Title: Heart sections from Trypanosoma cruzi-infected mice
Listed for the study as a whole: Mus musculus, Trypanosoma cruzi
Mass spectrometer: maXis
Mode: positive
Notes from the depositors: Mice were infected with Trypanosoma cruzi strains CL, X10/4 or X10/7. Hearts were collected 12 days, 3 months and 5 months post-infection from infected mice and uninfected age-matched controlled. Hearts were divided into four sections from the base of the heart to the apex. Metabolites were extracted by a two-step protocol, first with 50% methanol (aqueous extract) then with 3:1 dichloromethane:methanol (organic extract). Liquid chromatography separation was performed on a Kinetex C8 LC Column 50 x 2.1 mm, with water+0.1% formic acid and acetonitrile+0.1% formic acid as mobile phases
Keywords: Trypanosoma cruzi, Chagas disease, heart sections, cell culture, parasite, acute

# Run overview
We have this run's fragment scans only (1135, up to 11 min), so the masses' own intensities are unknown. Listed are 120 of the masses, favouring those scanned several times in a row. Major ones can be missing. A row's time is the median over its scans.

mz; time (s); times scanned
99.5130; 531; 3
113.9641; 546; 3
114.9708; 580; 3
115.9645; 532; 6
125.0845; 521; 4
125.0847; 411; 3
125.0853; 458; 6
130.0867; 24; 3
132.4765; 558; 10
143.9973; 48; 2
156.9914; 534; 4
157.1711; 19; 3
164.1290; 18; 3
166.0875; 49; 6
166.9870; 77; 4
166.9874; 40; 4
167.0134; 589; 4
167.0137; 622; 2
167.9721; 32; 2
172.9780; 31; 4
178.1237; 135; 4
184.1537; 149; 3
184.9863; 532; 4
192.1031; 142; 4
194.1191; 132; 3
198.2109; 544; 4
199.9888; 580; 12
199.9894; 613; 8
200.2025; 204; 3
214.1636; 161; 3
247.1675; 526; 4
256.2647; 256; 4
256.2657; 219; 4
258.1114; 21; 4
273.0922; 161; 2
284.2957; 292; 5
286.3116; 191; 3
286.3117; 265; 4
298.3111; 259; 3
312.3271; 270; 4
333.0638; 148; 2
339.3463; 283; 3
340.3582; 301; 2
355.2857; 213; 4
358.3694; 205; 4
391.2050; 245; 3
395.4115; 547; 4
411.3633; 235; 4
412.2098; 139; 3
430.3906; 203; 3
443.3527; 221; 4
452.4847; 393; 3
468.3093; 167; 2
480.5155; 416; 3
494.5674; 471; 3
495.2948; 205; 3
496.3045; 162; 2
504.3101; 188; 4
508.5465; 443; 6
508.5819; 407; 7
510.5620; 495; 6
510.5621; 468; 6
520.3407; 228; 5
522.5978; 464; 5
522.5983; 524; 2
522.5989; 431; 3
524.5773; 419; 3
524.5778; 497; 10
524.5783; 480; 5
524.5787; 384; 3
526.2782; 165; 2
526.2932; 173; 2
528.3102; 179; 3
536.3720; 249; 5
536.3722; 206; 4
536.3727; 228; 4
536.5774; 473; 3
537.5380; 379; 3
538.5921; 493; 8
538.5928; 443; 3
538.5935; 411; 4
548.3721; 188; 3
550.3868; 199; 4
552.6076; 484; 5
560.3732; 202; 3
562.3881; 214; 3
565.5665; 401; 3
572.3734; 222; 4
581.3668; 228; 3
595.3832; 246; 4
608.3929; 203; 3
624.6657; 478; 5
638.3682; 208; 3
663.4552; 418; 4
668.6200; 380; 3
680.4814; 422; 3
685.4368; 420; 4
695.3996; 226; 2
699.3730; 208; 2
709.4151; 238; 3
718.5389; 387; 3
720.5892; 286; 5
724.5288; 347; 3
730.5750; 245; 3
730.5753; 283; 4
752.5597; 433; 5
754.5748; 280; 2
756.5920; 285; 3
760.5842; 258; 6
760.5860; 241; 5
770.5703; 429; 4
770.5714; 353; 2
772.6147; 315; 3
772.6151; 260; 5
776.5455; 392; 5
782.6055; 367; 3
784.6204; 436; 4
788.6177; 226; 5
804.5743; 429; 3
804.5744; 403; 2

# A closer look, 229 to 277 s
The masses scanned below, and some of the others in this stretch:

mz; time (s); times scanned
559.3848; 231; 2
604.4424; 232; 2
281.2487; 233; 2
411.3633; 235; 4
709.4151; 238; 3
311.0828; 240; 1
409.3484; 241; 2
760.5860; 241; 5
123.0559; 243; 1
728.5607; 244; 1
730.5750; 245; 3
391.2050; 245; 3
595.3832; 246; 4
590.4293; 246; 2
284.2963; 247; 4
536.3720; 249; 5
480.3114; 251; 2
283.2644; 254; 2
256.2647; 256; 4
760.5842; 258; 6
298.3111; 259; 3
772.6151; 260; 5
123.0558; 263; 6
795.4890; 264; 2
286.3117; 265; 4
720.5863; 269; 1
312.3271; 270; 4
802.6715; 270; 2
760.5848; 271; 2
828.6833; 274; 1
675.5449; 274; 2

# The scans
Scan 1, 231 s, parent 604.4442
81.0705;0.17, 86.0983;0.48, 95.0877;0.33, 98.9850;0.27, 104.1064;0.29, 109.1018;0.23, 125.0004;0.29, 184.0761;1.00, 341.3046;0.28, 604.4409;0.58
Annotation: Fragments with one fitting formula: 104.1064 C5H14NO+, 86.0983 C5H12N+, 81.0705 C6H9+.

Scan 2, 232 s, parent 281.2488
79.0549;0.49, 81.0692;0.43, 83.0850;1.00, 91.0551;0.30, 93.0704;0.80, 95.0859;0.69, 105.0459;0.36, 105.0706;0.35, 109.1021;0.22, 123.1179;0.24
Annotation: Ion formula C18H33O2+; adduct and structure open. Confidence 0.96.
Annotated peaks:
m/z 123.1179 C9H15+
m/z 109.1021 C8H13+
m/z 105.0706 C8H9+
m/z 95.0859 C7H11+
m/z 93.0704 C7H9+
m/z 91.0551 C7H7+
m/z 83.0850 C6H11+
m/z 81.0692 C6H9+
m/z 79.0549 C6H7+

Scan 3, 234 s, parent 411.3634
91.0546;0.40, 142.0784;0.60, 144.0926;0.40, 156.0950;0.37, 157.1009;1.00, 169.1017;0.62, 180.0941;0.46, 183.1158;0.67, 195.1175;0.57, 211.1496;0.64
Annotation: Ion formula probably C29H47O+. This scan alone may not settle the call. Confidence 0.79.
Possible structures for C29H46O [M+H]+ (probability):
7-dehydroporiferasterol, CCC(C=CC(C)C1CCC2C3=CC=C4CC(O)CCC4(C)C3CCC21C)C(C)C: 0.10
Cc1cccc2c1CCC1C2CCC2(C)C(C(C)CC(CO)C(C)C(C)C)CCC12: 0.03
not listed: 0.87
Annotated peaks:
m/z 211.1496 C16H19+
m/z 195.1175 C15H15+
m/z 183.1158 C14H15+
m/z 169.1017 C13H13+
m/z 157.1009 C12H13+
m/z 91.0546 C7H7+

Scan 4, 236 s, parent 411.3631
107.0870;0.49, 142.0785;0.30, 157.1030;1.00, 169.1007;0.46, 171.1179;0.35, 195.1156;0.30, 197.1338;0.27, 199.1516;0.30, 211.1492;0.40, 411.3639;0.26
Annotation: Ion formula probably C29H47O+. This scan alone may not settle the call. Confidence 0.84.
Possible structures for C29H46O [M+H]+ (probability):
4,4-Dimethylcholesta-8,14,24-trienol, CC(C)=CCCC(C)C1CC=C2C3=C(CCC21C)C1(C)CCC(O)C(C)(C)C1CC3: 0.07
4alpha-methyl-5alpha-ergosta-8,14,24(28)-trien-3beta-ol, C=C(CCC(C)C1CC=C2C3=C(CCC21C)C1(C)CCC(O)C(C)C1CC3)C(C)C: 0.05
not listed: 0.88
Annotated peaks:
m/z 411.3639 precursor
m/z 211.1492 C16H19+
m/z 197.1338 C15H17+
m/z 195.1156 C15H15+
m/z 171.1179 C13H15+
m/z 169.1007 C13H13+
m/z 157.1030 C12H13+
m/z 107.0870 C8H11+

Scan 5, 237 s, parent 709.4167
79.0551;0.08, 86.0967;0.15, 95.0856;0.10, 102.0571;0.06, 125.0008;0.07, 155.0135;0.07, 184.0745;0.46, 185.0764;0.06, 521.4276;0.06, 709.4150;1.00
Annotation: Fragments with one fitting formula: 86.0967 C5H12N+, 79.0551 C6H7+.

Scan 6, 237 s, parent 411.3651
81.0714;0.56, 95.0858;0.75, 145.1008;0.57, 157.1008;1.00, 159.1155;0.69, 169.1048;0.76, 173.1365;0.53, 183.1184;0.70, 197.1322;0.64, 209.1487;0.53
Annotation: Ion formula probably C29H47O+. This scan alone may not settle the call.

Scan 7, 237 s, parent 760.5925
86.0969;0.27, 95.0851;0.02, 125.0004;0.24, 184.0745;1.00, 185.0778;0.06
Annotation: Ion C42H83NO8P+, likely [M+H]+ of C42H82NO8P; structure open. Confidence 0.93. Class: Glycerophospholipids.
Annotated peaks:
m/z 86.0969 C5H12N+

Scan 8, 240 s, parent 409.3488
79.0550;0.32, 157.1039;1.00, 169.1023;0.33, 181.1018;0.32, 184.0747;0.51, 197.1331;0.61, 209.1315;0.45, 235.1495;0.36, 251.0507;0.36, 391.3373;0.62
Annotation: Losses from the precursor: H2O to 391.3373. Fragments with one fitting formula: 79.0550 C6H7+.

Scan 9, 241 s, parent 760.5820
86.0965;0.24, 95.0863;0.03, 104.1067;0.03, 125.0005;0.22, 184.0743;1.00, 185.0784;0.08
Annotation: phosphatidylcholine; PC 34:1; C42H82NO8P; [M+H]+.
Annotated peaks:
m/z 86.0965 C5H12N+

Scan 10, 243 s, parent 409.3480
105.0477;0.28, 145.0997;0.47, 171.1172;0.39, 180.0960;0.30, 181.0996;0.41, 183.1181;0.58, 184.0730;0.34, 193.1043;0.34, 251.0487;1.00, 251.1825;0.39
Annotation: Unassigned.

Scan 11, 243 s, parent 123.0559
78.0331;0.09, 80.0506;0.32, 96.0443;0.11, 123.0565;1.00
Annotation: [M+H]+ of C6H6N2O, probably Nicotinamide, NC(=O)c1cccnc1. Confidence 0.87. Class: Pyridines and derivatives. This scan alone may not settle the call.
Possible structures for C6H6N2O [M+H]+ (probability):
Nicotinamide, NC(=O)c1cccnc1: 0.87
not listed: 0.13
Annotated peaks:
m/z 123.0565 precursor
m/z 96.0443 C5H6NO+ (HCN lost)
m/z 80.0506 C5H6N+ (HNCO lost)
m/z 78.0331 C5H4N+ (CH3NO lost)

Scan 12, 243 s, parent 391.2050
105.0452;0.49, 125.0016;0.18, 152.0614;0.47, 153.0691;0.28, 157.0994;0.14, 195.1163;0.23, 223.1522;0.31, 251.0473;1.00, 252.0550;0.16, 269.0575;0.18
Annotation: Likely Isodecyl diphenyl phosphate, CC(C)CCCCCCCOP(=O)(Oc1ccccc1)Oc1ccccc1 or a close isomer (C22H31O4P, [M+H]+). Confidence 0.75. Class: Organic phosphoric acids and derivatives.
Possible structures for C22H31O4P [M+H]+ (probability):
Isodecyl diphenyl phosphate, CC(C)CCCCCCCOP(=O)(Oc1ccccc1)Oc1ccccc1: 0.43
3,7-dimethyloctyl diphenyl phosphate, CC(C)CCCC(C)CCOP(=O)(Oc1ccccc1)Oc1ccccc1: 0.09
decyl diphenyl phosphate, CCCCCCCCCCOP(=O)(Oc1ccccc1)Oc1ccccc1: 0.08
diphenyl 2-propylheptyl phosphate, CCCCCC(CCC)COP(=O)(Oc1ccccc1)Oc1ccccc1: 0.05
not listed: 0.35
Annotated peaks:
m/z 251.0473 C12H12O4P+

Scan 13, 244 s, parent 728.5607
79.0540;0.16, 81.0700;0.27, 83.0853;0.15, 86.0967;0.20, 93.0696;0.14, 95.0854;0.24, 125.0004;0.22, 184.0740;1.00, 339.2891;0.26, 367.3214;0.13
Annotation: Ion formula probably C41H79NO7P+. Confidence 0.88. Class: Glycerophospholipids.
Annotated peaks:
m/z 367.3214 C23H43O3+
m/z 339.2891 C21H39O3+
m/z 95.0854 C7H11+
m/z 93.0696 C7H9+
m/z 86.0967 C5H12N+
m/z 83.0853 C6H11+
m/z 81.0700 C6H9+
m/z 79.0540 C6H7+

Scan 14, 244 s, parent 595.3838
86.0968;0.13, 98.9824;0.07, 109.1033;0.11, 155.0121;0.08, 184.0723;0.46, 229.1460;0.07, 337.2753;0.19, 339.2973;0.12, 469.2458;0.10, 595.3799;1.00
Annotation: Fragments with one fitting formula: 109.1033 C8H13+, 86.0968 C5H12N+.

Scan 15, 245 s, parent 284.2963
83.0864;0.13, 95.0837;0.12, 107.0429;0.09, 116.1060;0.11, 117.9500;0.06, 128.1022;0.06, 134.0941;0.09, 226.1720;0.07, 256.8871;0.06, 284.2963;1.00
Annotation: Ion formula probably C18H38NO+.

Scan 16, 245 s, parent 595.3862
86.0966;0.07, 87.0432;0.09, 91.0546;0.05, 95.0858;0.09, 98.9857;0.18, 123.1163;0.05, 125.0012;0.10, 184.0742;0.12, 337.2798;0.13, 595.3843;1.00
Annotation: Fragments with one fitting formula: 87.0432 C4H7O2+, 86.0966 C5H12N+.

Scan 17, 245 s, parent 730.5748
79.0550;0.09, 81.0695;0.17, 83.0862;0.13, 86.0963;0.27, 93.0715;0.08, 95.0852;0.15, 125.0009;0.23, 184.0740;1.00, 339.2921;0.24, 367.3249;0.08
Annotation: Ion formula C41H81NO7P+; adduct and structure open. Confidence 0.99. Class: Glycerophospholipids.
Annotated peaks:
m/z 339.2921 C21H39O3+
m/z 95.0852 C7H11+
m/z 93.0715 C7H9+
m/z 86.0963 C5H12N+
m/z 83.0862 C6H11+
m/z 81.0695 C6H9+
m/z 79.0550 C6H7+

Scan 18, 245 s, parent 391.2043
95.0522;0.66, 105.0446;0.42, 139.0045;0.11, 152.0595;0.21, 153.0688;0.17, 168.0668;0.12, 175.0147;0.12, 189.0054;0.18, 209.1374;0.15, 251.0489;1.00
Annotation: Tentatively Isodecyl diphenyl phosphate, CC(C)CCCCCCCOP(=O)(Oc1ccccc1)Oc1ccccc1 or a related isomer (C22H31O4P, [M+H]+). Confidence 0.58. Class: Organic phosphoric acids and derivatives.
Possible structures for C22H31O4P [M+H]+ (probability):
Isodecyl diphenyl phosphate, CC(C)CCCCCCCOP(=O)(Oc1ccccc1)Oc1ccccc1: 0.43
diphenyl 2-propylheptyl phosphate, CCCCCC(CCC)COP(=O)(Oc1ccccc1)Oc1ccccc1: 0.15
decyl diphenyl phosphate, CCCCCCCCCCOP(=O)(Oc1ccccc1)Oc1ccccc1: 0.05
not listed: 0.37
Annotated peaks:
m/z 251.0489 C12H12O4P+
m/z 175.0147 C6H8O4P+

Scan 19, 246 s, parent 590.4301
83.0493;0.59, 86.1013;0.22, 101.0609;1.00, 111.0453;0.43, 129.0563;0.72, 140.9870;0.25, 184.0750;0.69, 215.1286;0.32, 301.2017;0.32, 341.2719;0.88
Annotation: Unknown.

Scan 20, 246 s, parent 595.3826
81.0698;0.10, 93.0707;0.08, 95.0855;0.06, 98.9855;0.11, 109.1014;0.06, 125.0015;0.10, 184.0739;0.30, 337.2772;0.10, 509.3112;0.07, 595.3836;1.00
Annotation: Fragments with one fitting formula: 93.0707 C7H9+.

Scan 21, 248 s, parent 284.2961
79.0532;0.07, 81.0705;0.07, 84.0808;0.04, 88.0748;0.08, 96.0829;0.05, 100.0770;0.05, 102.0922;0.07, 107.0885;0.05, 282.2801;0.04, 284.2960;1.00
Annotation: Ion formula probably C18H38NO+. Confidence 0.86.
Possible structures for C18H37NO [M+H]+ (probability):
N-ethylpalmitamide, CCCCCCCCCCCCCCCC(=O)NCC: 0.09
Dodecanamide, N-hexyl-, CCCCCCCCCCCC(=O)NCCCCCC: 0.08
N-butyltetradecanamide, CCCCCCCCCCCCCC(=O)NCCCC: 0.06
not listed: 0.77
Annotated peaks:
m/z 284.2960 precursor
m/z 102.0922 C5H12NO+
m/z 100.0770 C5H10NO+
m/z 88.0748 C4H10NO+
m/z 84.0808 C5H10N+
m/z 81.0705 C6H9+
m/z 79.0532 C6H7+

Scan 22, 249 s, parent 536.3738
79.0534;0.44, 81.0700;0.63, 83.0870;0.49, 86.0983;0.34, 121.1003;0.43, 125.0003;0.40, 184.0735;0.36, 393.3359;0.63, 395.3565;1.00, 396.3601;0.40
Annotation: Losses from the precursor: C2H8NO4P to 395.3565. Fragments with one fitting formula: 86.0983 C5H12N+, 83.0870 C6H11+.

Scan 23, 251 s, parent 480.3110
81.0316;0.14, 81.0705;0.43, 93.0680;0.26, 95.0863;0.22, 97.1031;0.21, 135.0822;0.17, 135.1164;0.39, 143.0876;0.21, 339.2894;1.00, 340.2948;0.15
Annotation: lysophosphatidylethanolamine; LPE 18:1; C23H46NO7P; [M+H]+.
Annotated peaks:
m/z 339.2894 C21H39O3+
m/z 143.0876 C11H11+
m/z 135.1164 C10H15+
m/z 135.0822 C9H11O+
m/z 97.1031 C7H13+
m/z 95.0863 C7H11+
m/z 81.0705 C6H9+

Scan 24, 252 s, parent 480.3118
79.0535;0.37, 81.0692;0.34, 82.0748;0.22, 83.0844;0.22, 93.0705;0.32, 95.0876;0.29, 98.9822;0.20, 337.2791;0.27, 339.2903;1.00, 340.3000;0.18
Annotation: Ion formula probably C23H47NO7P+. Confidence 0.71. Class: Glycerophospholipids.
Annotated peaks:
m/z 339.2903 C21H39O3+
m/z 93.0705 C7H9+
m/z 83.0844 C6H11+
m/z 81.0692 C6H9+
m/z 79.0535 C6H7+

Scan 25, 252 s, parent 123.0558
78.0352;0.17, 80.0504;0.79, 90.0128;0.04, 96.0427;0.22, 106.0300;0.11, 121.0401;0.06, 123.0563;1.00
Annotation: [M+H]+ of C6H6N2O, probably Nicotinamide, NC(=O)c1cccnc1. Confidence 0.89. Class: Pyridines and derivatives.
Possible structures for C6H6N2O [M+H]+ (probability):
Nicotinamide, NC(=O)c1cccnc1: 0.89
not listed: 0.11
Annotated peaks:
m/z 123.0563 precursor
m/z 106.0300 C6H4NO+ (NH3 lost)
m/z 96.0427 C5H6NO+ (HCN lost)
m/z 80.0504 C5H6N+ (HNCO lost)
m/z 78.0352 C5H4N+ (CH3NO lost)

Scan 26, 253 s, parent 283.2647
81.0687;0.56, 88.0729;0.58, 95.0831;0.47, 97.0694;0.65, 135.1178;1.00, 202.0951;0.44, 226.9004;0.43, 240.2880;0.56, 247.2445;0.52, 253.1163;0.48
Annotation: Ion formula probably C18H35O2+. Much of the strong signal is not assigned to this ion.

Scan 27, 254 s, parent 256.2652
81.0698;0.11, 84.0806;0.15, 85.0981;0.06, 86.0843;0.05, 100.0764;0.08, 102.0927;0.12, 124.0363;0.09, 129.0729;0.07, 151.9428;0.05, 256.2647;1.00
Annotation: Ion formula probably C16H34NO+.

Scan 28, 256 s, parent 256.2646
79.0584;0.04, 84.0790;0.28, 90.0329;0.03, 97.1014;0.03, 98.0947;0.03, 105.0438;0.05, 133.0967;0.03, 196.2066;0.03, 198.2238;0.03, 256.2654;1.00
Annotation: Ion formula probably C16H34NO+. This scan alone may not settle the call. Confidence 0.69.
Annotated peaks:
m/z 256.2654 precursor
m/z 198.2238 C13H28N+ (C3H6O lost)
m/z 196.2066 C13H26N+ (C3H8O lost)
m/z 98.0947 C6H12N+
m/z 97.1014 C7H13+
m/z 84.0790 C5H10N+

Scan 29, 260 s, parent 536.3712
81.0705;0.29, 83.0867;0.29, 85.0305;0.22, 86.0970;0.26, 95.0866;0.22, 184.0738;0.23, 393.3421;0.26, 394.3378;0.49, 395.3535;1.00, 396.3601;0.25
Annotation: Ion formula probably C27H55NO7P+. Confidence 0.59. Class: Glycerophospholipids.
Annotated peaks:
m/z 395.3535 C25H47O3+
m/z 95.0866 C7H11+
m/z 86.0970 C5H12N+
m/z 83.0867 C6H11+
m/z 81.0705 C6H9+

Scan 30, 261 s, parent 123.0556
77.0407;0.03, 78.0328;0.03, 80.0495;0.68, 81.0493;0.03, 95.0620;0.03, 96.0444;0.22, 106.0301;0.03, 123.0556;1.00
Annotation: [M+H]+ of C6H6N2O, probably Nicotinamide, NC(=O)c1cccnc1. Confidence 0.89. Class: Pyridines and derivatives.
Possible structures for C6H6N2O [M+H]+ (probability):
Nicotinamide, NC(=O)c1cccnc1: 0.89
not listed: 0.11
Annotated peaks:
m/z 123.0556 precursor
m/z 106.0301 C6H4NO+ (NH3 lost)
m/z 96.0444 C5H6NO+ (HCN lost)
m/z 95.0620 C5H7N2+ (CO lost)
m/z 80.0495 C5H6N+ (HNCO lost)
m/z 78.0328 C5H4N+ (CH3NO lost)

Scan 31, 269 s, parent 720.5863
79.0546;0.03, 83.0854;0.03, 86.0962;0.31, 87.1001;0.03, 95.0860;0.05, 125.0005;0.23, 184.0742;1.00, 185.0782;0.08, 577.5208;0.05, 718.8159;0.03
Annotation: ether phosphatidylcholine; PC O-32:0; C40H82NO7P; [M+H]+.
Annotated peaks:
m/z 577.5208 C37H69O4+
m/z 95.0860 C7H11+
m/z 86.0962 C5H12N+

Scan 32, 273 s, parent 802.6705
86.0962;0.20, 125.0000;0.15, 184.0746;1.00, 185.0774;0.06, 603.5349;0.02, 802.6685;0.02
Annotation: Level 3: PC O-38:1 | C46H92NO7P | [M+H]+.
Annotated peaks:
m/z 802.6685 precursor
m/z 86.0962 C5H12N+

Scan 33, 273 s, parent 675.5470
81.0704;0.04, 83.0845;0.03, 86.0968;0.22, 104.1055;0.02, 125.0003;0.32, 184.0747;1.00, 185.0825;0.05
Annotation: Fragments are those of a sphingomyelin. Mass fits SM 32:1;O2, C37H75N2O6P, as [M+H]+.
Annotated peaks:
m/z 86.0968 C5H12N+
m/z 81.0704 C6H9+

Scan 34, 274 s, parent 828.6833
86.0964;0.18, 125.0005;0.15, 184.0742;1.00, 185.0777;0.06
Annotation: Level 3: PC O-40:2 | C48H94NO7P | [M+H]+.
Annotated peaks:
m/z 86.0964 C5H12N+

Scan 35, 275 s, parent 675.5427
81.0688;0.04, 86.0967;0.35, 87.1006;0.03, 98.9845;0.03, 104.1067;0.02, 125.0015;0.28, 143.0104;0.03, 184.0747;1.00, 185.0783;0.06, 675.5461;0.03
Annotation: Lipid: SM 32:1;O2 (C37H75N2O6P, [M+H]+).
Annotated peaks:
m/z 675.5461 precursor
m/z 86.0967 C5H12N+
m/z 81.0688 C6H9+

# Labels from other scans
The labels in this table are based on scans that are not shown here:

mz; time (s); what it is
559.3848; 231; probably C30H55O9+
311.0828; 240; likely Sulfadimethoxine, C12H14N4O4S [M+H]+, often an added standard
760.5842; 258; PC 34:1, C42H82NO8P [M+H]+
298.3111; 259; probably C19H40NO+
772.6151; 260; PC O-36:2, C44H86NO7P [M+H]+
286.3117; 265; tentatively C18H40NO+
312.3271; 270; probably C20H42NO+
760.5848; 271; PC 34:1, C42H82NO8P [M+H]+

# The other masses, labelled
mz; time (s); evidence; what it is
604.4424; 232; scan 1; no label
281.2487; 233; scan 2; C18H33O2+
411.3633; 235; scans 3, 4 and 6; tentatively C29H47O+
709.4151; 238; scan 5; no label
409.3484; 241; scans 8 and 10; no label
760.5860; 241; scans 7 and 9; PC 34:1, C42H82NO8P [M+H]+
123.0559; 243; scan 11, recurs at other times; likely Nicotinamide, C6H6N2O [M+H]+ (perhaps background, or a peak's tail)
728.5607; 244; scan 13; tentatively C41H79NO7P+
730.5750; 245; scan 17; C41H81NO7P+
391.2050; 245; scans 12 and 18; likely Isodecyl diphenyl phosphate or an isomer, C22H31O4P [M+H]+, usually a lab contaminant
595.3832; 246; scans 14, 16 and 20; no label
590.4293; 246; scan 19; no label
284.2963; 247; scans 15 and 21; tentatively C18H38NO+
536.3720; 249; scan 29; tentatively C27H55NO7P+
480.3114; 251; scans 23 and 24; LPE 18:1, C23H46NO7P [M+H]+
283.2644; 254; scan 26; tentatively C18H35O2+ (the spectrum may be mixed)
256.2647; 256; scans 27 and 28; tentatively C16H34NO+
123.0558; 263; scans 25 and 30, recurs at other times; likely Nicotinamide, C6H6N2O [M+H]+ (perhaps background, or a peak's tail)
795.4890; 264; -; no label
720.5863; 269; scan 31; PC O-32:0, C40H82NO7P [M+H]+
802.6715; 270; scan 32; PC O-38:1, C46H92NO7P [M+H]+
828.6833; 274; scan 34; PC O-40:2, C48H94NO7P [M+H]+
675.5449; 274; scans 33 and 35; SM 32:1;O2, C37H75N2O6P [M+H]+